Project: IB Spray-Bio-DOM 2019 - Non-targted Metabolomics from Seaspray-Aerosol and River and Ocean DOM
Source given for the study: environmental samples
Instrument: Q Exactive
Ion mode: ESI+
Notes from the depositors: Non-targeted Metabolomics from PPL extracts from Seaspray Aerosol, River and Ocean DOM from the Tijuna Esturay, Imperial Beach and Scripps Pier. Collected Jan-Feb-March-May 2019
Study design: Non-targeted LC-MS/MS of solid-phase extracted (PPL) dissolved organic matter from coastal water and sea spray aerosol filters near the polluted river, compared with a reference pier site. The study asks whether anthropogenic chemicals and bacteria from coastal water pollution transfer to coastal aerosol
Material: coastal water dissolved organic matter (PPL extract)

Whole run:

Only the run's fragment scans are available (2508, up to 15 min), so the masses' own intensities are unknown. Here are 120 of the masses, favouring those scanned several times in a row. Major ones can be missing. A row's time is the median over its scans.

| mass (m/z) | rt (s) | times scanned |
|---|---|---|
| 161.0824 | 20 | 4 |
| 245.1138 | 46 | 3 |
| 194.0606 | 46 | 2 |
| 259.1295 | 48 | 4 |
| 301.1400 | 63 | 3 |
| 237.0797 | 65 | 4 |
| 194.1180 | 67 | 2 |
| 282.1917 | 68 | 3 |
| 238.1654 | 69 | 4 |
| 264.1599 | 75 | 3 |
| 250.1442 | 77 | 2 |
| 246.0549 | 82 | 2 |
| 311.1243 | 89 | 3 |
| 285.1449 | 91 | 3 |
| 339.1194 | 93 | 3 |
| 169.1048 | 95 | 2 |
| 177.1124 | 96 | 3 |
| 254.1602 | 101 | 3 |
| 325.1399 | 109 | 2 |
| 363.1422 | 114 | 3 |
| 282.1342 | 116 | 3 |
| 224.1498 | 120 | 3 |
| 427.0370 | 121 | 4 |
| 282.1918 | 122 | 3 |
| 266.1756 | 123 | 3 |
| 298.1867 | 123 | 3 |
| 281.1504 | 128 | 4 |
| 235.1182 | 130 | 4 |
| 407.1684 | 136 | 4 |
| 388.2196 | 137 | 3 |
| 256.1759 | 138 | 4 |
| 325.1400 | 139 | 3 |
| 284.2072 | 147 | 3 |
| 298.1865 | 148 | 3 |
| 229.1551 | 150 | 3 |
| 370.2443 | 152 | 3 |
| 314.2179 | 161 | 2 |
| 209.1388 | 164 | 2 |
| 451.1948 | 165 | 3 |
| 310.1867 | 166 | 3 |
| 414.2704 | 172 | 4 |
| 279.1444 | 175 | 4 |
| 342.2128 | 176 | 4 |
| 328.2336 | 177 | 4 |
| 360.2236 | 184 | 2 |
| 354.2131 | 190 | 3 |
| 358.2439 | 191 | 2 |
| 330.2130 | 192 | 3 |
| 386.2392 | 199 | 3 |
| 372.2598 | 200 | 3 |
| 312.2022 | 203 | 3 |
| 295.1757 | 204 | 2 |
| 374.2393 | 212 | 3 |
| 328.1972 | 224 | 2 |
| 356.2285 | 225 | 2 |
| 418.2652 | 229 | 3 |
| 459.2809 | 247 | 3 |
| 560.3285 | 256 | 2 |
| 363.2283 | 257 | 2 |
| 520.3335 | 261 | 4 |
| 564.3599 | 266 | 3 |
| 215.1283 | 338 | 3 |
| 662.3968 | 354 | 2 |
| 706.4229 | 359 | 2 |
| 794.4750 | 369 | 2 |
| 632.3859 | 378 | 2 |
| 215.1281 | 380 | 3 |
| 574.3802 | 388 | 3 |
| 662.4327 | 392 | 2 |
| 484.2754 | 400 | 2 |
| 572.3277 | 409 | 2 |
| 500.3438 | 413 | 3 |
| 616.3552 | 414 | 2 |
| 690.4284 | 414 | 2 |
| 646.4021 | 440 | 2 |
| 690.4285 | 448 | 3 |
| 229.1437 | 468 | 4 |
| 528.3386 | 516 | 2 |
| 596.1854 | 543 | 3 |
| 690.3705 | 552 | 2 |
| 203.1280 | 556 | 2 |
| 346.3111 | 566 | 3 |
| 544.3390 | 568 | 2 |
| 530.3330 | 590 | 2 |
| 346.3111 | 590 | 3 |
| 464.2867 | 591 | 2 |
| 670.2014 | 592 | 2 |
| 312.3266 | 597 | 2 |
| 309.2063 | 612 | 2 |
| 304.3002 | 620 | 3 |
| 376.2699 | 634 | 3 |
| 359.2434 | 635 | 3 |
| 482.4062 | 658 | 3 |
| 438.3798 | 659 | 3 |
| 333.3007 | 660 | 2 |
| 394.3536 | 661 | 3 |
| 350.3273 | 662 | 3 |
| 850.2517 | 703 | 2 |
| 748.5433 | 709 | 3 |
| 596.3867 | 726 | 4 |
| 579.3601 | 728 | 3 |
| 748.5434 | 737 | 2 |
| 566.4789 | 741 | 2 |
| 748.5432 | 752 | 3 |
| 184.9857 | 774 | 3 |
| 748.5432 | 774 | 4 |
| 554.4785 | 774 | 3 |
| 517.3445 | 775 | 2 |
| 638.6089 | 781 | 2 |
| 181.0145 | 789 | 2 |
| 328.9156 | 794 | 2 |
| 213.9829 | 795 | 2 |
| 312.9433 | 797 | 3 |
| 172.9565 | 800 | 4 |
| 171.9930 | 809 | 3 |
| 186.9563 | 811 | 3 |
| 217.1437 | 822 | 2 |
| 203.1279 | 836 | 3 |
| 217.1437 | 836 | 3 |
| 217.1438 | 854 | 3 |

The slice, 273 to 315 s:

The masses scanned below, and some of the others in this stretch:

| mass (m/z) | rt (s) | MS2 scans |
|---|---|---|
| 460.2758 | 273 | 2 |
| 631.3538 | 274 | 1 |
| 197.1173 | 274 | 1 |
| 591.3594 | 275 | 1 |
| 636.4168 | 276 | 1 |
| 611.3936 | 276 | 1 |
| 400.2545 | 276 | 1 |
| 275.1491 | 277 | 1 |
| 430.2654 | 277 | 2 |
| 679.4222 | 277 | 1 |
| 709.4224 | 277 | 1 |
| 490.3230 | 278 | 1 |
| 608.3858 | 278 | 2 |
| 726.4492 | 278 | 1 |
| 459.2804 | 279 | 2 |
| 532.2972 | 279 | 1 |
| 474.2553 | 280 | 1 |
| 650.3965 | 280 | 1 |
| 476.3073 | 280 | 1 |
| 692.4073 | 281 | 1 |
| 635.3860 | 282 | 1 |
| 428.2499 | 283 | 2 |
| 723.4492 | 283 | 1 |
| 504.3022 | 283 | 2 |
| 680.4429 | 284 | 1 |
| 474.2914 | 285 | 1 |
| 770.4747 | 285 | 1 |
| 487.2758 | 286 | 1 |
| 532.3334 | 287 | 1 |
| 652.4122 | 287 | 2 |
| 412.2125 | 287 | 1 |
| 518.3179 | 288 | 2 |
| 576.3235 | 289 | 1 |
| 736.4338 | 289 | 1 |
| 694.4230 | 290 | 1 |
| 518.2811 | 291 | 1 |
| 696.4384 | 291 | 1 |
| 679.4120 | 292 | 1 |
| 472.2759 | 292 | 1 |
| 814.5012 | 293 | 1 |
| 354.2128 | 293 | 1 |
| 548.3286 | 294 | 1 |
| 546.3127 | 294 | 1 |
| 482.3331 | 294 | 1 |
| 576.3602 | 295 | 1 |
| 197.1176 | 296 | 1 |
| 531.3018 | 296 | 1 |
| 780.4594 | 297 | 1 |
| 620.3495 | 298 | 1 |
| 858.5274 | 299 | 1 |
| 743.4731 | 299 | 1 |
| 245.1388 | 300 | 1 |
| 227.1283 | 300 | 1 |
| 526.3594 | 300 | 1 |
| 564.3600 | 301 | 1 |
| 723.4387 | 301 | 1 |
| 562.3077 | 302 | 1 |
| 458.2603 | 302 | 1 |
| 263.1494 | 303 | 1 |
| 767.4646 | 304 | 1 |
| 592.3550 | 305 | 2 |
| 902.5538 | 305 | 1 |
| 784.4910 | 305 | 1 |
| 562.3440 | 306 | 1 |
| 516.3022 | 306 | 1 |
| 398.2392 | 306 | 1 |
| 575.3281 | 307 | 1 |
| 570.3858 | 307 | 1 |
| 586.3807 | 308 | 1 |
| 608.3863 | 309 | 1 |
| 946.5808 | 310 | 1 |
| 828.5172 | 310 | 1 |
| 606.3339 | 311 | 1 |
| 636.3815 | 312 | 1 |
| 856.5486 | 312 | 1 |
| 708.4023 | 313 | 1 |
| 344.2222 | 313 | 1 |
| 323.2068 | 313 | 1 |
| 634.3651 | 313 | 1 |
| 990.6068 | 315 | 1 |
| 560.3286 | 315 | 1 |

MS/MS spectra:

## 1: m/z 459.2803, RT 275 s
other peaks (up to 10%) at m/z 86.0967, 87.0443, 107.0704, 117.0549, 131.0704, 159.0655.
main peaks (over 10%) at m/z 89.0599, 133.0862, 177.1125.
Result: [M+H]+ of C20H42O11, probably decaethylene glycol, OCCOCCOCCOCCOCCOCCOCCOCCOCCOCCO. Estimated probability 0.79. Class: Organooxygen compounds.
Peaks:
m/z 177.1125 C8H17O4+
m/z 117.0549 C5H9O3+
m/z 89.0599 C4H9O2+
m/z 87.0443 C4H7O2+
Possible structures for C20H42O11 [M+H]+ (probability):
decaethylene glycol, OCCOCCOCCOCCOCCOCCOCCOCCOCCOCCO 0.79
other 0.21

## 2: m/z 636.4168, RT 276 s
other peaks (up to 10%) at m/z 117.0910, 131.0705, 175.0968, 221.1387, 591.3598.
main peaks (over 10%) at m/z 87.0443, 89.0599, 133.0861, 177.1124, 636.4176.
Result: C28H62NO14+; most likely C28H58O14 as [M+NH4]+. No structure assigned. Estimated probability 0.94. Class: Organooxygen compounds.
Peaks:
m/z 636.4176 C28H62NO14+ precursor
m/z 591.3598 C26H55O14+ loss of C2H7N
m/z 221.1387 C10H21O5+
m/z 177.1124 C8H17O4+
m/z 131.0705 C6H11O3+
m/z 89.0599 C4H9O2+
m/z 87.0443 C4H7O2+
Possible structures for C28H58O14 [M+NH4]+ (probability):
CCOCCOCCOCCOCCOCCOCCOCCOCCOCCOCCOCCOCCOCCO 0.19
OCCOCCOCCOCCOCCOCCOCCCCOCCOCCOCCOCCOCCOCCO (in silico) 0.13
other 0.68

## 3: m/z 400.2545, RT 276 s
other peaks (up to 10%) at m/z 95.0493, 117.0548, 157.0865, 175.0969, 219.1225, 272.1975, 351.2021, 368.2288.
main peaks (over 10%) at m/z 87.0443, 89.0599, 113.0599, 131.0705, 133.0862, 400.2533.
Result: C17H38NO9+; most likely C17H34O9 as [M+NH4]+. No structure assigned. Estimated probability 0.92.
Peaks:
m/z 400.2533 C17H38NO9+ precursor
m/z 368.2288 C16H34NO8+ loss of CH4O
m/z 351.2021 C16H31O8+
m/z 175.0969 C8H15O4+
m/z 131.0705 C6H11O3+
m/z 113.0599 C6H9O2+
m/z 89.0599 C4H9O2+
m/z 87.0443 C4H7O2+

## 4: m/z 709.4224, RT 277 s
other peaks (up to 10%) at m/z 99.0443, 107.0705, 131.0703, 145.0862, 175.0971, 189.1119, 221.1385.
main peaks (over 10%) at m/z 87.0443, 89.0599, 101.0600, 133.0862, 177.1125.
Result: Tentative composition C31H65O17+. Another ion of the same compound would help confirm this. Estimated probability 0.86.
Peaks:
m/z 177.1125 C8H17O4+
m/z 145.0862 C7H13O3+
m/z 101.0600 C5H9O2+
m/z 89.0599 C4H9O2+
m/z 87.0443 C4H7O2+

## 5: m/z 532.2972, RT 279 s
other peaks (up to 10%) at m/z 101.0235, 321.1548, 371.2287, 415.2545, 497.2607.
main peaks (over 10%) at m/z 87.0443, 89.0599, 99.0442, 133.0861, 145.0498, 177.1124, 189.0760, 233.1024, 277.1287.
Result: C22H46NO13+; most likely C22H42O13 as [M+NH4]+. No structure assigned. Estimated probability 0.99.
Peaks:
m/z 497.2607 C22H41O12+ loss of H2O + NH3
m/z 415.2545 C18H39O10+ loss of C4H7NO3
m/z 371.2287 C16H35O9+ loss of C6H11NO4
m/z 277.1287 C12H21O7+
m/z 233.1024 C10H17O6+
m/z 189.0760 C8H13O5+
m/z 177.1124 C8H17O4+
m/z 145.0498 C6H9O4+
m/z 101.0235 C4H5O3+
m/z 99.0442 C5H7O2+
m/z 89.0599 C4H9O2+
m/z 87.0443 C4H7O2+
Possible structures for C22H42O13 [M+NH4]+ (probability):
O=C(O)CCC(=O)OCCOCCOCCOCCOCCOCCOCCOCCOCCO (in silico) 0.16
other 0.84

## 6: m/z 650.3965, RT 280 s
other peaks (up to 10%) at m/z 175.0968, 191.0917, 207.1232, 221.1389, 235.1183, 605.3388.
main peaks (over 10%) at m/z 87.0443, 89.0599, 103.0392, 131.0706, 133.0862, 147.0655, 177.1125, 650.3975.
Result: C28H60NO15+; most likely C28H56O15 as [M+NH4]+. No structure assigned. Estimated probability 0.98. Class: Carboxylic acids and derivatives.
Peaks:
m/z 650.3975 C28H60NO15+ precursor
m/z 605.3388 C26H53O15+ loss of C2H7N
m/z 235.1183 C10H19O6+
m/z 221.1389 C10H21O5+
m/z 207.1232 C9H19O5+
m/z 191.0917 C8H15O5+
m/z 177.1125 C8H17O4+
m/z 175.0968 C8H15O4+
m/z 147.0655 C6H11O4+
m/z 131.0706 C6H11O3+
m/z 103.0392 C4H7O3+
m/z 89.0599 C4H9O2+
m/z 87.0443 C4H7O2+
Possible structures for C28H56O15 [M+NH4]+ (probability):
CCOC(=O)COCCOCCOCCOCCOCCOCCOCCOCCOCCOCCOCCOCCO (in silico) 0.06
COC(=O)CCOCCOCCOCCOCCOCCOCCOCCOCCOCCOCCOCCOCCO 0.04
other 0.90

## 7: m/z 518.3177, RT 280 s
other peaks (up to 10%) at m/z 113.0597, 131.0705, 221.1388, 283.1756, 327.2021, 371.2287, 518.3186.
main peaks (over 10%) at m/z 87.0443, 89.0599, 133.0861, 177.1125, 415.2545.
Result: C22H48NO12+; most likely C22H44O12 as [M+NH4]+. No structure assigned. Estimated probability 0.86.
Peaks:
m/z 518.3186 C22H48NO12+ precursor
m/z 415.2545 C18H39O10+ loss of C4H9NO2
m/z 221.1388 C10H21O5+
m/z 177.1125 C8H17O4+
m/z 89.0599 C4H9O2+
m/z 87.0443 C4H7O2+
Possible structures (probability):
COC(=O)CCOCCOCCOCCOCCOCCOCCOCCOCCOCCO as [M+NH4]+ 0.23
NOCCOCCOCCOCCOCCOCCOCCOCCOCCOCCOCCO as [M+H]+ 0.22
other 0.55

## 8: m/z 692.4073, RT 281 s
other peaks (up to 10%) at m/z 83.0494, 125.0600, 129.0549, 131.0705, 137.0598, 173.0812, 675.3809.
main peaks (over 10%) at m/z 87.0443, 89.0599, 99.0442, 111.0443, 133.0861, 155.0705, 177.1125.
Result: C30H62NO16+; most likely C30H58O16 as [M+NH4]+. No structure assigned. Estimated probability 0.98.
Peaks:
m/z 675.3809 C30H59O16+ loss of NH3
m/z 177.1125 C8H17O4+
m/z 173.0812 C8H13O4+
m/z 155.0705 C8H11O3+
m/z 137.0598 C8H9O2+
m/z 131.0705 C6H11O3+
m/z 129.0549 C6H9O3+
m/z 125.0600 C7H9O2+
m/z 111.0443 C6H7O2+
m/z 99.0442 C5H7O2+
m/z 89.0599 C4H9O2+
m/z 87.0443 C4H7O2+
m/z 83.0494 C5H7O+

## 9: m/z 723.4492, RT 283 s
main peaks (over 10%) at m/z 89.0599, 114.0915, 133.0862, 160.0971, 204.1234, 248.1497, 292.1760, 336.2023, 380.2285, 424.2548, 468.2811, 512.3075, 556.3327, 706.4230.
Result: Tentative composition C31H67N2O16+. Another ion of the same compound would help confirm this. Estimated probability 0.52.
Peaks:
m/z 706.4230 C31H64NO16+ loss of NH3
m/z 380.2285 C17H34NO8+
m/z 336.2023 C15H30NO7+
m/z 292.1760 C13H26NO6+
m/z 248.1497 C11H22NO5+
m/z 204.1234 C9H18NO4+
m/z 160.0971 C7H14NO3+
m/z 114.0915 C6H12NO+
m/z 89.0599 C4H9O2+

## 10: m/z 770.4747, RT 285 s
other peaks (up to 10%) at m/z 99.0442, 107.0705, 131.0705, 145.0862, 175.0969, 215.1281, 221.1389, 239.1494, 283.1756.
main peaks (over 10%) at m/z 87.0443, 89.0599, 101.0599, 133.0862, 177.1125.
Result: C33H72NO18+; most likely C33H68O18 as [M+NH4]+. No structure assigned. Estimated probability 0.90.
Peaks:
m/z 177.1125 C8H17O4+
m/z 145.0862 C7H13O3+
m/z 131.0705 C6H11O3+
m/z 101.0599 C5H9O2+
m/z 89.0599 C4H9O2+
m/z 87.0443 C4H7O2+
Possible structures for C33H68O18 [M+NH4]+ (probability):
OCCOCCOCCOCCOCCOCC(COCCOCCOCCOCCOCCO)OCCOCCOCCOCCOCCO 0.13
other 0.87

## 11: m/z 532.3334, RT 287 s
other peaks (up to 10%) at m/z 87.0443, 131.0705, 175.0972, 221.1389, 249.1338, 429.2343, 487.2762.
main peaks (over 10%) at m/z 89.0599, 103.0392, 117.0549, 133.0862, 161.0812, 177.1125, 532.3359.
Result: C23H50NO12+; most likely C23H46O12 as [M+NH4]+. No structure assigned. Estimated probability 0.98. Class: Carboxylic acids and derivatives.
Peaks:
m/z 532.3359 C23H50NO12+ precursor
m/z 487.2762 C21H43O12+ loss of C2H7N
m/z 177.1125 C8H17O4+
m/z 161.0812 C7H13O4+
m/z 117.0549 C5H9O3+
m/z 103.0392 C4H7O3+
m/z 89.0599 C4H9O2+
m/z 87.0443 C4H7O2+

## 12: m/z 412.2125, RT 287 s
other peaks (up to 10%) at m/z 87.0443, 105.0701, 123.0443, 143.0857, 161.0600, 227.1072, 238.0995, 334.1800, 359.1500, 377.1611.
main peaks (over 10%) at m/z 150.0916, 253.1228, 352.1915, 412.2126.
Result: Tentative composition C24H30NO5+. Estimated probability 0.88.
Peaks:
m/z 412.2126 C24H30NO5+ precursor
m/z 352.1915 C22H26NO3+ loss of C2H4O2
m/z 334.1800 C22H24NO2+ loss of C2H6O3
m/z 253.1228 C17H17O2+ loss of C7H13NO3
m/z 227.1072 C15H15O2+ loss of C9H15NO3
m/z 161.0600 C10H9O2+
m/z 150.0916 C9H12NO+
m/z 143.0857 C11H11+
m/z 123.0443 C7H7O2+
m/z 105.0701 C8H9+
m/z 87.0443 C4H7O2+

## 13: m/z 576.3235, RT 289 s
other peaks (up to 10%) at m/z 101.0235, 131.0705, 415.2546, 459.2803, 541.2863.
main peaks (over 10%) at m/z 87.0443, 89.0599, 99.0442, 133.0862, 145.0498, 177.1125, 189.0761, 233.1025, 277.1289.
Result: C24H50NO14+; most likely C24H46O14 as [M+NH4]+. No structure assigned. Estimated probability 0.99.
Peaks:
m/z 541.2863 C24H45O13+ loss of H2O + NH3
m/z 459.2803 C20H43O11+ loss of C4H7NO3
m/z 415.2546 C18H39O10+ loss of C6H11NO4
m/z 277.1289 C12H21O7+
m/z 233.1025 C10H17O6+
m/z 189.0761 C8H13O5+
m/z 177.1125 C8H17O4+
m/z 145.0498 C6H9O4+
m/z 131.0705 C6H11O3+
m/z 101.0235 C4H5O3+
m/z 99.0442 C5H7O2+
m/z 89.0599 C4H9O2+
m/z 87.0443 C4H7O2+
Possible structures for C24H46O14 [M+NH4]+ (probability):
O=C(O)CCC(=O)OCCOCCOCCOCCOCCOCCOCCOCCOCCOCCO (in silico) 0.16
other 0.84

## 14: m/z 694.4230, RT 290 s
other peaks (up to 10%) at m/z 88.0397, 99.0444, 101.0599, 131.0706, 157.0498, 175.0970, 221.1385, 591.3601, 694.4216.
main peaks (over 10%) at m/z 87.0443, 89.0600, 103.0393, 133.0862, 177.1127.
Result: C30H64NO16+; most likely C30H60O16 as [M+NH4]+. No structure assigned. Estimated probability 0.93.
Peaks:
m/z 694.4216 C30H64NO16+ precursor
m/z 591.3601 C26H55O14+ loss of C4H9NO2
m/z 177.1127 C8H17O4+
m/z 175.0970 C8H15O4+
m/z 157.0498 C7H9O4+
m/z 131.0706 C6H11O3+
m/z 103.0393 C4H7O3+
m/z 101.0599 C5H9O2+
m/z 99.0444 C5H7O2+
m/z 89.0600 C4H9O2+
m/z 87.0443 C4H7O2+
Possible structures for C30H60O16 [M+NH4]+ (probability):
CCOC(=O)COCCOCCOCCOCCOCCOCCOCCOCCOCCOCCOCCOCCOCCO (in silico) 0.11
COCCOCCOCCOCCOCCOCCOCCOCCOCCOCCOCCOCCOCCOCC(=O)OC 0.04
other 0.85

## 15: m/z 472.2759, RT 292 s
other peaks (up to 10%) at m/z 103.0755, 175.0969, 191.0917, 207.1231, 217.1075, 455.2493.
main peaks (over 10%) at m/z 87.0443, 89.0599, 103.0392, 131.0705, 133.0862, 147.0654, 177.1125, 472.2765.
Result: C20H42NO11+; most likely C20H38O11 as [M+NH4]+. No structure assigned. Estimated probability 0.84.
Peaks:
m/z 472.2765 C20H42NO11+ precursor
m/z 455.2493 C20H39O11+ loss of NH3
m/z 217.1075 C10H17O5+
m/z 207.1231 C9H19O5+
m/z 191.0917 C8H15O5+
m/z 177.1125 C8H17O4+
m/z 175.0969 C8H15O4+
m/z 147.0654 C6H11O4+
m/z 131.0705 C6H11O3+
m/z 103.0755 C5H11O2+
m/z 103.0392 C4H7O3+
m/z 89.0599 C4H9O2+
m/z 87.0443 C4H7O2+
Possible structures for C20H38O11 [M+NH4]+ (probability):
O=C1COCCOCCOCCOCCOCCOCCOCCOCCOCCO1 (in silico) 0.15
C=COCCOCCOCCOCCOCCOCCOCCOCCOCC(=O)O 0.03
other 0.82

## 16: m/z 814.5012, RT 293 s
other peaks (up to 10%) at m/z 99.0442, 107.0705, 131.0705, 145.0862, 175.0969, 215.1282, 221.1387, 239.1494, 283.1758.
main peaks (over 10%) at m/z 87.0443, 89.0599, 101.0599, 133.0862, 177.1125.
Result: C35H76NO19+; most likely C35H72O19 as [M+NH4]+. No structure assigned. Estimated probability 0.90.
Peaks:
m/z 177.1125 C8H17O4+
m/z 145.0862 C7H13O3+
m/z 131.0705 C6H11O3+
m/z 101.0599 C5H9O2+
m/z 89.0599 C4H9O2+
m/z 87.0443 C4H7O2+
Possible structures for C35H72O19 [M+NH4]+ (probability):
OCCOCCOCCOCCOCCOCCOCCOCCOCCOCCOCCOCCOCCOCCOCCOCCOCC(O)CO (in silico) 0.08
OCCOCCOCCOCCOCC(COCCOCCOCCO)(COCCOCCOCCOCCO)COCCOCCOCCOCCO 0.05
other 0.87

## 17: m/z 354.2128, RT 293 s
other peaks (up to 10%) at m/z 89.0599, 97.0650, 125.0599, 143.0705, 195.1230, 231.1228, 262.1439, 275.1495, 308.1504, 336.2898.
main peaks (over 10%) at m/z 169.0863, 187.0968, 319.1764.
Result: C15H32NO8+; most likely C15H28O8 as [M+NH4]+. No structure assigned. Estimated probability 0.98.
Peaks:
m/z 319.1764 C15H27O7+ loss of H2O + NH3
m/z 195.1230 C8H19O5+ loss of C7H13NO3
m/z 187.0968 C9H15O4+
m/z 169.0863 C9H13O3+
m/z 143.0705 C7H11O3+
m/z 125.0599 C7H9O2+
Possible structures for C15H28O8 [M+NH4]+ (probability):
O=C(O)CCCCCC(=O)OCCOCCOCCOCCO (in silico) 0.21
other 0.79

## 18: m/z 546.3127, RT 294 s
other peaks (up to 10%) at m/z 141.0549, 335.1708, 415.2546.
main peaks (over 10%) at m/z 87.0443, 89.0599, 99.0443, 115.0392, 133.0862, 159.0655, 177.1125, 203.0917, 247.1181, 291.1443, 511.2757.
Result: C23H48NO13+; most likely C23H44O13 as [M+NH4]+. No structure assigned. Estimated probability 0.97.
Peaks:
m/z 511.2757 C23H43O12+ loss of H2O + NH3
m/z 415.2546 C18H39O10+ loss of C5H9NO3
m/z 291.1443 C13H23O7+
m/z 247.1181 C11H19O6+
m/z 203.0917 C9H15O5+
m/z 177.1125 C8H17O4+
m/z 159.0655 C7H11O4+
m/z 141.0549 C7H9O3+
m/z 115.0392 C5H7O3+
m/z 99.0443 C5H7O2+
m/z 89.0599 C4H9O2+
m/z 87.0443 C4H7O2+
Possible structures for C23H44O13 [M+NH4]+ (probability):
O=C(O)CCCC(=O)OCCOCCOCCOCCOCCOCCOCCOCCOCCO (in silico) 0.12
other 0.88

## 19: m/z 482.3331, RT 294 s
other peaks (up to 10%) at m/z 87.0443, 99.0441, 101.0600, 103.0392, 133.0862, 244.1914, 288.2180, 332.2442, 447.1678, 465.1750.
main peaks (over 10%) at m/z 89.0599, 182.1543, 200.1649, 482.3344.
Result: C23H48NO9+; most likely C23H47NO9 as [M+H]+. No structure assigned. Estimated probability 0.86.
Peaks:
m/z 482.3344 C23H48NO9+ precursor
m/z 288.2180 C15H30NO4+ loss of C8H18O5
m/z 244.1914 C13H26NO3+
m/z 200.1649 C11H22NO2+
m/z 182.1543 C11H20NO+
m/z 103.0392 C4H7O3+
m/z 101.0600 C5H9O2+
m/z 99.0441 C5H7O2+
m/z 89.0599 C4H9O2+
m/z 87.0443 C4H7O2+
Possible structures for C23H47NO9 [M+H]+ (probability):
O=C(CCCCCCCCO)NCCOCCOCCOCCOCCOCCOCCO (in silico) 0.14
O=C(O)CCCCCCCCNCCOCCOCCOCCOCCOCCOCCO (in silico) 0.03
other 0.83

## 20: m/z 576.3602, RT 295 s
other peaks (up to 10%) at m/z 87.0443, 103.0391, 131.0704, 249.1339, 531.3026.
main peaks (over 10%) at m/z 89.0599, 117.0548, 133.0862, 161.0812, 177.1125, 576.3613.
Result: C25H54NO13+; most likely C25H50O13 as [M+NH4]+. No structure assigned. Estimated probability 0.98. Class: Carboxylic acids and derivatives.
Peaks:
m/z 576.3613 C25H54NO13+ precursor
m/z 531.3026 C23H47O13+ loss of C2H7N
m/z 177.1125 C8H17O4+
m/z 161.0812 C7H13O4+
m/z 117.0548 C5H9O3+
m/z 103.0391 C4H7O3+
m/z 89.0599 C4H9O2+
m/z 87.0443 C4H7O2+
Possible structures for C25H50O13 [M+NH4]+ (probability):
CCOCCOCCOCCOCCOCCOCCOCCOCCOCCOCCOCC(=O)OC 0.29
CCOC(=O)CCOCCOCCOCCOCCOCCOCCOCCOCCOCCOCCO 0.06
other 0.65

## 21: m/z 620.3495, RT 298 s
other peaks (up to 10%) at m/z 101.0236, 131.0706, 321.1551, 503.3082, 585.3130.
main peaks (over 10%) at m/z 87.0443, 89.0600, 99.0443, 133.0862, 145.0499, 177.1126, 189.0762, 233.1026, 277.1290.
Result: C26H54NO15+; most likely C26H50O15 as [M+NH4]+. No structure assigned. Estimated probability 0.99.
Peaks:
m/z 585.3130 C26H49O14+ loss of H2O + NH3
m/z 503.3082 C22H47O12+ loss of C4H7NO3
m/z 321.1551 C14H25O8+
m/z 277.1290 C12H21O7+
m/z 233.1026 C10H17O6+
m/z 189.0762 C8H13O5+
m/z 177.1126 C8H17O4+
m/z 145.0499 C6H9O4+
m/z 131.0706 C6H11O3+
m/z 101.0236 C4H5O3+
m/z 99.0443 C5H7O2+
m/z 89.0600 C4H9O2+
m/z 87.0443 C4H7O2+
Possible structures for C26H50O15 [M+NH4]+ (probability):
O=C(O)CCC(=O)OCCOCCOCCOCCOCCOCCOCCOCCOCCOCCOCCO (in silico) 0.13
other 0.87

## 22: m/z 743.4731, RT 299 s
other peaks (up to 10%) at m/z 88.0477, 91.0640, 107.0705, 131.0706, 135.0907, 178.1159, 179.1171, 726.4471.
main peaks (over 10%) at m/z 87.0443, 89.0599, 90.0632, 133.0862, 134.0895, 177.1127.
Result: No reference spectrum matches. No confident formula. Small ions: 89.0599 C4H9O2+, 87.0443 C4H7O2+.

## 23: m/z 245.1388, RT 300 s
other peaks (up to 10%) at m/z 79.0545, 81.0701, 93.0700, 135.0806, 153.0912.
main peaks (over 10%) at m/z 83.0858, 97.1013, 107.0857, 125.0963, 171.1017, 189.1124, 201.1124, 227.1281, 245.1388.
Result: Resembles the [M+H]+ spectrum of Diethyl 2-methyl-3-oxosuccinate (CCOC(=O)C(=O)C(C)C(=O)OCC, m/z 203.0914); the precursor differs by +C3H6. So [M+H]+ of C12H20O5. The formula is firmer than the structure.
Peaks:
m/z 245.1388 C12H21O5+ precursor
m/z 189.1124 C9H17O4+ loss of C3H4O
m/z 171.1017 C9H15O3+ loss of C3H6O2
m/z 153.0912 C9H13O2+ loss of C3H8O3
m/z 135.0806 C9H11O+
m/z 125.0963 C8H13O+ loss of C4H8O4
m/z 107.0857 C8H11+ loss of C4H10O5
m/z 97.1013 C7H13+ loss of C5H8O5
m/z 93.0700 C7H9+ loss of C5H12O5
m/z 83.0858 C6H11+ loss of C6H10O5
m/z 81.0701 C6H9+ loss of C6H12O5
m/z 79.0545 C6H7+ loss of C6H14O5

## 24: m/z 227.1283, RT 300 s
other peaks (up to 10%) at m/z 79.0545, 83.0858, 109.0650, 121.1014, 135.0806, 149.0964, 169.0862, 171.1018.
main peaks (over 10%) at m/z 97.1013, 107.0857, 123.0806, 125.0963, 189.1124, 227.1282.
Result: Comes out with scan 23, and the two masses fit one molecule, C12H20O5, as [M+H]+ there and [M+H-H2O]+ here. That would make the ion C12H19O4+.
Peaks:
m/z 227.1282 C12H19O4+ precursor
m/z 189.1124 C9H17O4+ loss of C3H2
m/z 171.1018 C9H15O3+ loss of C3H4O
m/z 169.0862 C9H13O3+ loss of C3H6O
m/z 149.0964 C10H13O+ loss of C2H6O3
m/z 135.0806 C9H11O+ loss of C3H8O3
m/z 125.0963 C8H13O+ loss of C4H6O3
m/z 123.0806 C8H11O+ loss of C4H8O3
m/z 121.1014 C9H13+ loss of C3H6O4
m/z 109.0650 C7H9O+ loss of C5H10O3
m/z 107.0857 C8H11+ loss of C4H8O4
m/z 97.1013 C7H13+ loss of C5H6O4
m/z 83.0858 C6H11+ loss of C6H8O4
m/z 79.0545 C6H7+ loss of C6H12O4

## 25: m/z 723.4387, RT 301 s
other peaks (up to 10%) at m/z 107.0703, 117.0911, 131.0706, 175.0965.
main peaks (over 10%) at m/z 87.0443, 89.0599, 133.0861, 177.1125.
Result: HO-PEG16-OH, OCCOCCOCCOCCOCCOCCOCCOCCOCCOCCOCCOCCOCCOCCOCCOCCO; C32H66O17, [M+H]+. No standard was run. Estimated probability 0.95. Class: Organooxygen compounds.
Peaks:
m/z 177.1125 C8H17O4+
m/z 131.0706 C6H11O3+
m/z 89.0599 C4H9O2+
m/z 87.0443 C4H7O2+
Possible structures for C32H66O17 [M+H]+ (probability):
HO-PEG16-OH, OCCOCCOCCOCCOCCOCCOCCOCCOCCOCCOCCOCCOCCOCCOCCOCCO 0.95
other 0.05

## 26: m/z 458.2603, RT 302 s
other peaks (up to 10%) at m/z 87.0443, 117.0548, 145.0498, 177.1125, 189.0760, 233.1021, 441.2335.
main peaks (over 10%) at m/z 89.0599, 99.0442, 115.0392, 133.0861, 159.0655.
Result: C19H40NO11+; most likely C19H36O11 as [M+NH4]+. No structure assigned. Estimated probability 0.99. Class: Carboxylic acids and derivatives.
Peaks:
m/z 159.0655 C7H11O4+
m/z 145.0498 C6H9O4+
m/z 115.0392 C5H7O3+
m/z 99.0442 C5H7O2+
m/z 89.0599 C4H9O2+

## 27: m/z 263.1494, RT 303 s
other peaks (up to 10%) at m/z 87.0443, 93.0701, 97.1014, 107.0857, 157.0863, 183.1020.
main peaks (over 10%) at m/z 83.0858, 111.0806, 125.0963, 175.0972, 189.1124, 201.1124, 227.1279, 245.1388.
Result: Tentatively bis(2-hydroxyethyl) octanedioate, O=C(CCCCCCC(=O)OCCO)OCCO or a related isomer (C12H22O6, [M+H]+). Estimated probability 0.51.
Peaks:
m/z 245.1388 C12H21O5+ loss of H2O
m/z 227.1279 C12H19O4+ loss of 2 H2O
m/z 201.1124 C10H17O4+ loss of C2H6O2
m/z 189.1124 C9H17O4+ loss of C3H6O2
m/z 183.1020 C10H15O3+
m/z 175.0972 C8H15O4+ loss of C4H8O2
m/z 157.0863 C8H13O3+ loss of C4H10O3
m/z 125.0963 C8H13O+ loss of C4H10O5
m/z 111.0806 C7H11O+ loss of C5H12O5
m/z 97.1014 C7H13+ loss of C5H10O6
m/z 93.0701 C7H9+
m/z 87.0443 C4H7O2+ loss of C8H16O4
m/z 83.0858 C6H11+ loss of C6H12O6
Possible structures for C12H22O6 [M+H]+ (probability):
bis(2-hydroxyethyl) octanedioate, O=C(CCCCCCC(=O)OCCO)OCCO 0.27
other 0.73

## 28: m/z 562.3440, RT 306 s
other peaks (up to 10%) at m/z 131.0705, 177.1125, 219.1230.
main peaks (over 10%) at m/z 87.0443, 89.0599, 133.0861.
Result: C24H52NO13+; most likely C24H48O13 as [M+NH4]+. No structure assigned. Estimated probability 1.00. Class: Organooxygen compounds.
Peaks:
m/z 177.1125 C8H17O4+
m/z 131.0705 C6H11O3+
m/z 89.0599 C4H9O2+
m/z 87.0443 C4H7O2+
Possible structures for C24H48O13 [M+NH4]+ (probability):
CC(=O)OCCOCCOCCOCCOCCOCCOCCOCCOCCOCCOCCO (in silico) 0.22
other 0.78

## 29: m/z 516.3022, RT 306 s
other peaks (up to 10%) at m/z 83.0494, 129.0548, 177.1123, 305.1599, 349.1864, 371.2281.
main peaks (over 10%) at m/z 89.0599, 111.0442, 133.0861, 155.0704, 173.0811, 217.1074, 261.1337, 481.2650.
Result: C22H46NO12+; most likely C22H42O12 as [M+NH4]+. No structure assigned. Estimated probability 0.97.
Peaks:
m/z 481.2650 C22H41O11+ loss of H2O + NH3
m/z 371.2281 C16H35O9+ loss of C6H11NO3
m/z 261.1337 C12H21O6+
m/z 217.1074 C10H17O5+
m/z 177.1123 C8H17O4+
m/z 173.0811 C8H13O4+
m/z 155.0704 C8H11O3+
m/z 129.0548 C6H9O3+
m/z 111.0442 C6H7O2+
m/z 89.0599 C4H9O2+
m/z 83.0494 C5H7O+

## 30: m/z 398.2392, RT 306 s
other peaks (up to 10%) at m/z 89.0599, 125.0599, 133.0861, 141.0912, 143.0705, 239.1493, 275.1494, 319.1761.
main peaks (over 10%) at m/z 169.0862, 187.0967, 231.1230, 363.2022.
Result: C17H36NO9+; most likely C17H32O9 as [M+NH4]+. No structure assigned. Estimated probability 0.97.
Peaks:
m/z 363.2022 C17H31O8+ loss of H2O + NH3
m/z 187.0967 C9H15O4+
m/z 169.0862 C9H13O3+
m/z 143.0705 C7H11O3+
m/z 125.0599 C7H9O2+
m/z 89.0599 C4H9O2+
Possible structures for C17H32O9 [M+NH4]+ (probability):
O=C(O)CCCCCC(=O)OCCOCCOCCOCCOCCO (in silico) 0.16
other 0.84

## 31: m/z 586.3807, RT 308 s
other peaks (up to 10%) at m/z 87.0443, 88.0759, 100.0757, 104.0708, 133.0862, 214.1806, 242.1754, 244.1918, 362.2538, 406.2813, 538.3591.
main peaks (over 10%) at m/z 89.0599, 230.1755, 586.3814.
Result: Tentative composition C27H56NO12+. Estimated probability 0.64. Class: Carboxylic acids and derivatives.
Peaks:
m/z 586.3814 C27H56NO12+ precursor
m/z 538.3591 C26H52NO10+ loss of CH4O2
m/z 406.2813 C20H40NO7+ loss of C7H16O5
m/z 362.2538 C18H36NO6+
m/z 244.1918 C13H26NO3+
m/z 242.1754 C13H24NO3+
m/z 230.1755 C12H24NO3+
m/z 214.1806 C12H24NO2+
m/z 104.0708 C4H10NO2+
m/z 100.0757 C5H10NO+
m/z 89.0599 C4H9O2+
m/z 88.0759 C4H10NO+
m/z 87.0443 C4H7O2+
Possible structures for C27H55NO12 [M+H]+ (probability):
CC(C)(C)OC(=O)CCOCCOCCOCCOCCOCCOCCOCCOCCOCCOCCN 0.38
CC(C)(C)C(COCCOCCOCCOCCOCCOCCOCCOCCOCCOCCN)C(=O)O 0.06
other 0.56

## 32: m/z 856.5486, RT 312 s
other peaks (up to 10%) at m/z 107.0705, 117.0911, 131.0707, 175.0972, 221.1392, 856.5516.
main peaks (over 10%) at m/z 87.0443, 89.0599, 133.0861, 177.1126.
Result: Tentative composition C38H82NO19+. Estimated probability 0.66. Class: Organooxygen compounds.
Peaks:
m/z 856.5516 C38H82NO19+ precursor
m/z 177.1126 C8H17O4+
m/z 131.0707 C6H11O3+
m/z 89.0599 C4H9O2+
m/z 87.0443 C4H7O2+
Possible structures for C38H78O19 [M+NH4]+ (probability):
CCC(CO)(COCCOCCOCCOCCOCCOCCOCCOCCO)COCCOCCOCCOCCOCCOCCOCCOCCO (in silico) 0.08
OCCOCCOCCOCCOCCOCCOCCOCCOCCCCOCCOCCOCCOCCOCCOCCOCCOCCOCCO 0.04
other 0.88

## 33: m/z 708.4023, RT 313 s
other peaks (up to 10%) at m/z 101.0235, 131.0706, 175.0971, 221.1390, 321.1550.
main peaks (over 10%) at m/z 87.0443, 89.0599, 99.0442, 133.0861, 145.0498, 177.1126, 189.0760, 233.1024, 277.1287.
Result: C30H62NO17+; most likely C30H58O17 as [M+NH4]+. No structure assigned. Estimated probability 0.98. Class: Carboxylic acids and derivatives.
Peaks:
m/z 277.1287 C12H21O7+
m/z 233.1024 C10H17O6+
m/z 189.0760 C8H13O5+
m/z 177.1126 C8H17O4+
m/z 145.0498 C6H9O4+
m/z 131.0706 C6H11O3+
m/z 101.0235 C4H5O3+
m/z 99.0442 C5H7O2+
m/z 89.0599 C4H9O2+
m/z 87.0443 C4H7O2+
Possible structures for C30H58O17 [M+NH4]+ (probability):
O=C(O)CCC(=O)OCCOCCOCCOCCOCCOCCOCCOCCOCCOCCOCCOCCOCCO (in silico) 0.11
other 0.89

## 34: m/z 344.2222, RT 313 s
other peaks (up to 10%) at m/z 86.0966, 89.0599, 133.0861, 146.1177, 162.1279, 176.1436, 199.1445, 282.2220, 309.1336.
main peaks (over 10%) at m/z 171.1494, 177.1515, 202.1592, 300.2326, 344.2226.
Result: The ion is C21H30NO3+. Estimated probability 1.00.
Peaks:
m/z 344.2226 C21H30NO3+ precursor
m/z 300.2326 C20H30NO+ loss of CO2
m/z 282.2220 C20H28N+ loss of CH2O3
m/z 202.1592 C14H20N+ loss of C7H10O3
m/z 177.1515 C12H19N+•
m/z 176.1436 C12H18N+ loss of C9H12O3
m/z 162.1279 C11H16N+ loss of C10H14O3
m/z 146.1177 C7H16NO2+ loss of C14H14O
m/z 86.0966 C5H12N+

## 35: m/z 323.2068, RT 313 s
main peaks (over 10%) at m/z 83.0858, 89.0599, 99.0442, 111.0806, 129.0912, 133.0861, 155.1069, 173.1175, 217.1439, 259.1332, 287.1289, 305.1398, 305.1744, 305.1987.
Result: C15H31O7+; most likely C15H30O7 as [M+H]+. No structure assigned. Estimated probability 0.99.
Peaks:
m/z 217.1439 C11H21O4+ loss of C4H10O3
m/z 173.1175 C9H17O3+ loss of C6H14O4
m/z 155.1069 C9H15O2+
m/z 129.0912 C7H13O2+ loss of C8H18O5
m/z 111.0806 C7H11O+
m/z 99.0442 C5H7O2+
m/z 89.0599 C4H9O2+
m/z 83.0858 C6H11+

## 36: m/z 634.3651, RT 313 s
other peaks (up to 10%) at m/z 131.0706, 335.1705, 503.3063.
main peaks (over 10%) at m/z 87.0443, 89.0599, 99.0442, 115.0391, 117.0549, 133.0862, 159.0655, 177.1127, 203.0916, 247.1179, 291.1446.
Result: C27H56NO15+; most likely C27H52O15 as [M+NH4]+. No structure assigned. Estimated probability 0.96.
Peaks:
m/z 503.3063 C22H47O12+ loss of C5H9NO3
m/z 335.1705 C15H27O8+
m/z 291.1446 C13H23O7+
m/z 247.1179 C11H19O6+
m/z 203.0916 C9H15O5+
m/z 177.1127 C8H17O4+
m/z 159.0655 C7H11O4+
m/z 131.0706 C6H11O3+
m/z 117.0549 C5H9O3+
m/z 115.0391 C5H7O3+
m/z 99.0442 C5H7O2+
m/z 89.0599 C4H9O2+
m/z 87.0443 C4H7O2+
Possible structures for C27H52O15 [M+NH4]+ (probability):
O=C(O)CCCC(=O)OCCOCCOCCOCCOCCOCCOCCOCCOCCOCCOCCO (in silico) 0.16
other 0.84

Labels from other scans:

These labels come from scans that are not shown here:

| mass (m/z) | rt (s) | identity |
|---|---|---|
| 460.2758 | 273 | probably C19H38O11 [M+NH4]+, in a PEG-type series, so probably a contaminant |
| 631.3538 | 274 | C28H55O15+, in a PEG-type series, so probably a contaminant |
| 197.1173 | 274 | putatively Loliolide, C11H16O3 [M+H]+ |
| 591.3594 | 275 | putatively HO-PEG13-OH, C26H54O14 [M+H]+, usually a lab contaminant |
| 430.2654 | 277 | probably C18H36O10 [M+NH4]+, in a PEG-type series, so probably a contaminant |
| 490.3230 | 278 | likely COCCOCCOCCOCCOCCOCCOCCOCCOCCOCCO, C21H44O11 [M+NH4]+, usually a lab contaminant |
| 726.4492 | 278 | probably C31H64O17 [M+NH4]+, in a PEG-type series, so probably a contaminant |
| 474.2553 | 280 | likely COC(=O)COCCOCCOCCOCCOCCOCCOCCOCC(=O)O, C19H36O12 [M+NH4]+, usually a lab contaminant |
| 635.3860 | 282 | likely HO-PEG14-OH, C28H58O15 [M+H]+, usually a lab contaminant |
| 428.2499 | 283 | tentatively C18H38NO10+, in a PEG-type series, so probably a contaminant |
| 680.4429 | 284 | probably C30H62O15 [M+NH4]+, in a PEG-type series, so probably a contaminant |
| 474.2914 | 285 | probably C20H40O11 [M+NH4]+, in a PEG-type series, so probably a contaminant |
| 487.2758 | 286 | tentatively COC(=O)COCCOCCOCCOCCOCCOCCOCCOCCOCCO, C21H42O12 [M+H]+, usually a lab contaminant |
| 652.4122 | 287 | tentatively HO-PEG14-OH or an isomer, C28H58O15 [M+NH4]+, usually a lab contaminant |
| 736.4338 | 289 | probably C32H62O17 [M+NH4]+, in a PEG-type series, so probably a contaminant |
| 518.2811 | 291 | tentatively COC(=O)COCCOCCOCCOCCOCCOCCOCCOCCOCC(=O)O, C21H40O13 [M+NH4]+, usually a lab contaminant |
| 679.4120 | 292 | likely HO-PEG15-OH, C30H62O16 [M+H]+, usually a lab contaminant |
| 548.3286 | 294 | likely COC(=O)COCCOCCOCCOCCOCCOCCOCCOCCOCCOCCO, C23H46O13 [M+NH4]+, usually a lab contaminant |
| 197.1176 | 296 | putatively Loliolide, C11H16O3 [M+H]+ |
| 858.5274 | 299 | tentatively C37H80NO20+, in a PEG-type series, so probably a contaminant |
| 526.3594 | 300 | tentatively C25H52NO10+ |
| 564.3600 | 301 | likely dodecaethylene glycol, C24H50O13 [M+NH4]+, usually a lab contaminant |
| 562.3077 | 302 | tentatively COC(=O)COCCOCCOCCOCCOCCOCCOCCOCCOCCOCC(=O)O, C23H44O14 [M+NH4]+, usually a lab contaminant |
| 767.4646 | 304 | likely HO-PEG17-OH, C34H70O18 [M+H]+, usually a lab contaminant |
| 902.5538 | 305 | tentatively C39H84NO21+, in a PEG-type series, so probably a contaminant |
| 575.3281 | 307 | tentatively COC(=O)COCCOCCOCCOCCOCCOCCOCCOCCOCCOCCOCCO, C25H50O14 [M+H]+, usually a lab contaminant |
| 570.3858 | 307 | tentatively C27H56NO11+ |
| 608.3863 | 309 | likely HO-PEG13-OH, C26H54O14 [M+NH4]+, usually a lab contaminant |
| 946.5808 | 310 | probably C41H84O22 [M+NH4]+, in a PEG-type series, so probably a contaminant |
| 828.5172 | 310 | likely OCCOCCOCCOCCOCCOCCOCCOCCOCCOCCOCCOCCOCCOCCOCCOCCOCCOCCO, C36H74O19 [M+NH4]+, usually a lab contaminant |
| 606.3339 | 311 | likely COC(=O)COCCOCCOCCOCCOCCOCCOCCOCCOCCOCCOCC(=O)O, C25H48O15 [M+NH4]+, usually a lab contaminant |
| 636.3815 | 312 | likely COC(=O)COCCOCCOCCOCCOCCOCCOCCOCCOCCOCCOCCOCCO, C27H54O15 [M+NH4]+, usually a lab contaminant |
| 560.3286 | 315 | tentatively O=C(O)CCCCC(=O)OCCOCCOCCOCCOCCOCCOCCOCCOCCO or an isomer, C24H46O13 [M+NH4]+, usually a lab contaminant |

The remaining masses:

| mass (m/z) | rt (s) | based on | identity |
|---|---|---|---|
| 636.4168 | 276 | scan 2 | probably C28H58O14 [M+NH4]+, in a PEG-type series, so probably a contaminant |
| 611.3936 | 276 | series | likely a PEG-type polymer or detergent, in a series with steps of C2H4O |
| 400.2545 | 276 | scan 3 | probably C17H34O9 [M+NH4]+, in a PEG-type series, so probably a contaminant |
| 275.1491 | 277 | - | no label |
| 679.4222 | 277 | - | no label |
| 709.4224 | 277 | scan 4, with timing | probably [M+H]+ of the molecule that gives 726.4492 (C31H64O17), in a PEG-type series, so probably a contaminant |
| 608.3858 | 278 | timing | probably [M+NH4]+ of the molecule that gives 591.3594 (putatively HO-PEG13-OH), usually a lab contaminant |
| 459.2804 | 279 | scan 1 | likely decaethylene glycol, C20H42O11 [M+H]+, usually a lab contaminant |
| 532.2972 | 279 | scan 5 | probably C22H42O13 [M+NH4]+, in a PEG-type series, so probably a contaminant |
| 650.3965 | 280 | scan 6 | probably C28H56O15 [M+NH4]+, in a PEG-type series, so probably a contaminant |
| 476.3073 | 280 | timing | probably [M+NH4]+ of the molecule that gives 459.2804 (likely decaethylene glycol), usually a lab contaminant |
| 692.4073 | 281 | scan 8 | probably C30H58O16 [M+NH4]+, in a PEG-type series, so probably a contaminant |
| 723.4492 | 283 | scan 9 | tentatively C31H67N2O16+ |
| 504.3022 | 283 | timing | probably [M+NH4]+ of the molecule that gives 487.2758 (tentatively COC(=O)COCCOCCOCCOCCOCCOCCOCCOCCOCCO), usually a lab contaminant |
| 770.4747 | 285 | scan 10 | probably C33H68O18 [M+NH4]+, in a PEG-type series, so probably a contaminant |
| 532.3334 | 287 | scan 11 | probably C23H46O12 [M+NH4]+, in a PEG-type series, so probably a contaminant |
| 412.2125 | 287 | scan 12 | tentatively C24H30NO5+ |
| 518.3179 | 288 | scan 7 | probably C22H44O12 [M+NH4]+, in a PEG-type series, so probably a contaminant |
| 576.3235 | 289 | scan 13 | probably C24H46O14 [M+NH4]+, in a PEG-type series, so probably a contaminant |
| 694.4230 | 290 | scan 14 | probably C30H60O16 [M+NH4]+, in a PEG-type series, so probably a contaminant |
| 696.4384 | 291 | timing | probably [M+NH4]+ of the molecule that gives 679.4120 (likely HO-PEG15-OH), usually a lab contaminant |
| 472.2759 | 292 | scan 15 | probably C20H38O11 [M+NH4]+, in a PEG-type series, so probably a contaminant |
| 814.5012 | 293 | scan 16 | probably C35H72O19 [M+NH4]+, in a PEG-type series, so probably a contaminant |
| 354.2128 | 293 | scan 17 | probably C15H28O8 [M+NH4]+, in a PEG-type series, so probably a contaminant |
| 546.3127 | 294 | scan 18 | probably C23H44O13 [M+NH4]+ |
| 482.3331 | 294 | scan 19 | probably C23H47NO9 [M+H]+ |
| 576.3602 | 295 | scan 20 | probably C25H50O13 [M+NH4]+, in a PEG-type series, so probably a contaminant |
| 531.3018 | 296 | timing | probably [M+H]+ of the molecule that gives 548.3286 (likely COC(=O)COCCOCCOCCOCCOCCOCCOCCOCCOCCOCCO), usually a lab contaminant |
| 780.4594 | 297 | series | likely a PEG-type polymer or detergent, in a series with steps of C2H4O |
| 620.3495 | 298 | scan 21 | probably C26H50O15 [M+NH4]+, in a PEG-type series, so probably a contaminant |
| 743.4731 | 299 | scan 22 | no label |
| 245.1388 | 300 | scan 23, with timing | probably [M+H-H2O]+ of the molecule that gives 263.1494 (tentatively bis(2-hydroxyethyl) octanedioate or an isomer), usually a lab contaminant |
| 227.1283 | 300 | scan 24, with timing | probably [M+H-2H2O]+ of the molecule that gives 263.1494 (tentatively bis(2-hydroxyethyl) octanedioate or an isomer), usually a lab contaminant |
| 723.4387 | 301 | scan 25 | HO-PEG16-OH, C32H66O17 [M+H]+, usually a lab contaminant |
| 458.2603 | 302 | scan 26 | probably C19H36O11 [M+NH4]+ |
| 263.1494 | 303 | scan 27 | tentatively bis(2-hydroxyethyl) octanedioate or an isomer, C12H22O6 [M+H]+, usually a lab contaminant |
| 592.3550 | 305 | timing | probably [M+NH4]+ of the molecule that gives 575.3281 (tentatively COC(=O)COCCOCCOCCOCCOCCOCCOCCOCCOCCOCCOCCO), usually a lab contaminant |
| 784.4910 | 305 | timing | probably [M+NH4]+ of the molecule that gives 767.4646 (likely HO-PEG17-OH), usually a lab contaminant |
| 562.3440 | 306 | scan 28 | probably C24H48O13 [M+NH4]+, in a PEG-type series, so probably a contaminant |
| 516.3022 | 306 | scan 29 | probably C22H42O12 [M+NH4]+, in a PEG-type series, so probably a contaminant |
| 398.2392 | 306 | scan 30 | probably C17H32O9 [M+NH4]+, in a PEG-type series, so probably a contaminant |
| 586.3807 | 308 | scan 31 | tentatively C27H56NO12+ |
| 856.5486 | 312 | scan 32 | tentatively C38H82NO19+ |
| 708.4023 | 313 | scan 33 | probably C30H58O17 [M+NH4]+ |
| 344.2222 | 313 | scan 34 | C21H30NO3+ |
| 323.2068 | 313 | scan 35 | probably C15H30O7 [M+H]+ |
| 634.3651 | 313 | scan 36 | probably C27H52O15 [M+NH4]+ |
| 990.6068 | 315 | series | likely a PEG-type polymer or detergent, in a series with steps of C2H4O |

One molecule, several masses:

- At 275 s, 2 masses probably come from one molecule, putatively HO-PEG13-OH (C26H54O14), usually a lab contaminant: 591.3594 [M+H]+ and 608.3858 [M+NH4]+.
- At 278 s, 2 masses probably come from one molecule, C31H64O17, in a PEG-type series, so probably a contaminant: 726.4492 [M+NH4]+ and 709.4224 [M+H]+.
- At 279 s, 2 masses probably come from one molecule, likely decaethylene glycol (C20H42O11), usually a lab contaminant: 459.2804 [M+H]+ and 476.3073 [M+NH4]+.
- At 286 s, 2 masses probably come from one molecule, tentatively COC(=O)COCCOCCOCCOCCOCCOCCOCCOCCOCCO (C21H42O12), usually a lab contaminant: 487.2758 [M+H]+ and 504.3022 [M+NH4]+.
- At 292 s, 2 masses probably come from one molecule, likely HO-PEG15-OH (C30H62O16), usually a lab contaminant: 679.4120 [M+H]+ and 696.4384 [M+NH4]+.
- At 294 s, 2 masses probably come from one molecule, likely COC(=O)COCCOCCOCCOCCOCCOCCOCCOCCOCCOCCO (C23H46O13), usually a lab contaminant: 548.3286 [M+NH4]+ and 531.3018 [M+H]+.
- At 303 s, 3 masses probably come from one molecule, tentatively bis(2-hydroxyethyl) octanedioate or an isomer (C12H22O6), usually a lab contaminant: 263.1494 [M+H]+, 245.1388 [M+H-H2O]+ and 227.1283 [M+H-2H2O]+.
- At 304 s, 2 masses probably come from one molecule, likely HO-PEG17-OH (C34H70O18), usually a lab contaminant: 767.4646 [M+H]+ and 784.4910 [M+NH4]+.
- At 307 s, 2 masses probably come from one molecule, tentatively COC(=O)COCCOCCOCCOCCOCCOCCOCCOCCOCCOCCOCCO (C25H50O14), usually a lab contaminant: 575.3281 [M+H]+ and 592.3550 [M+NH4]+.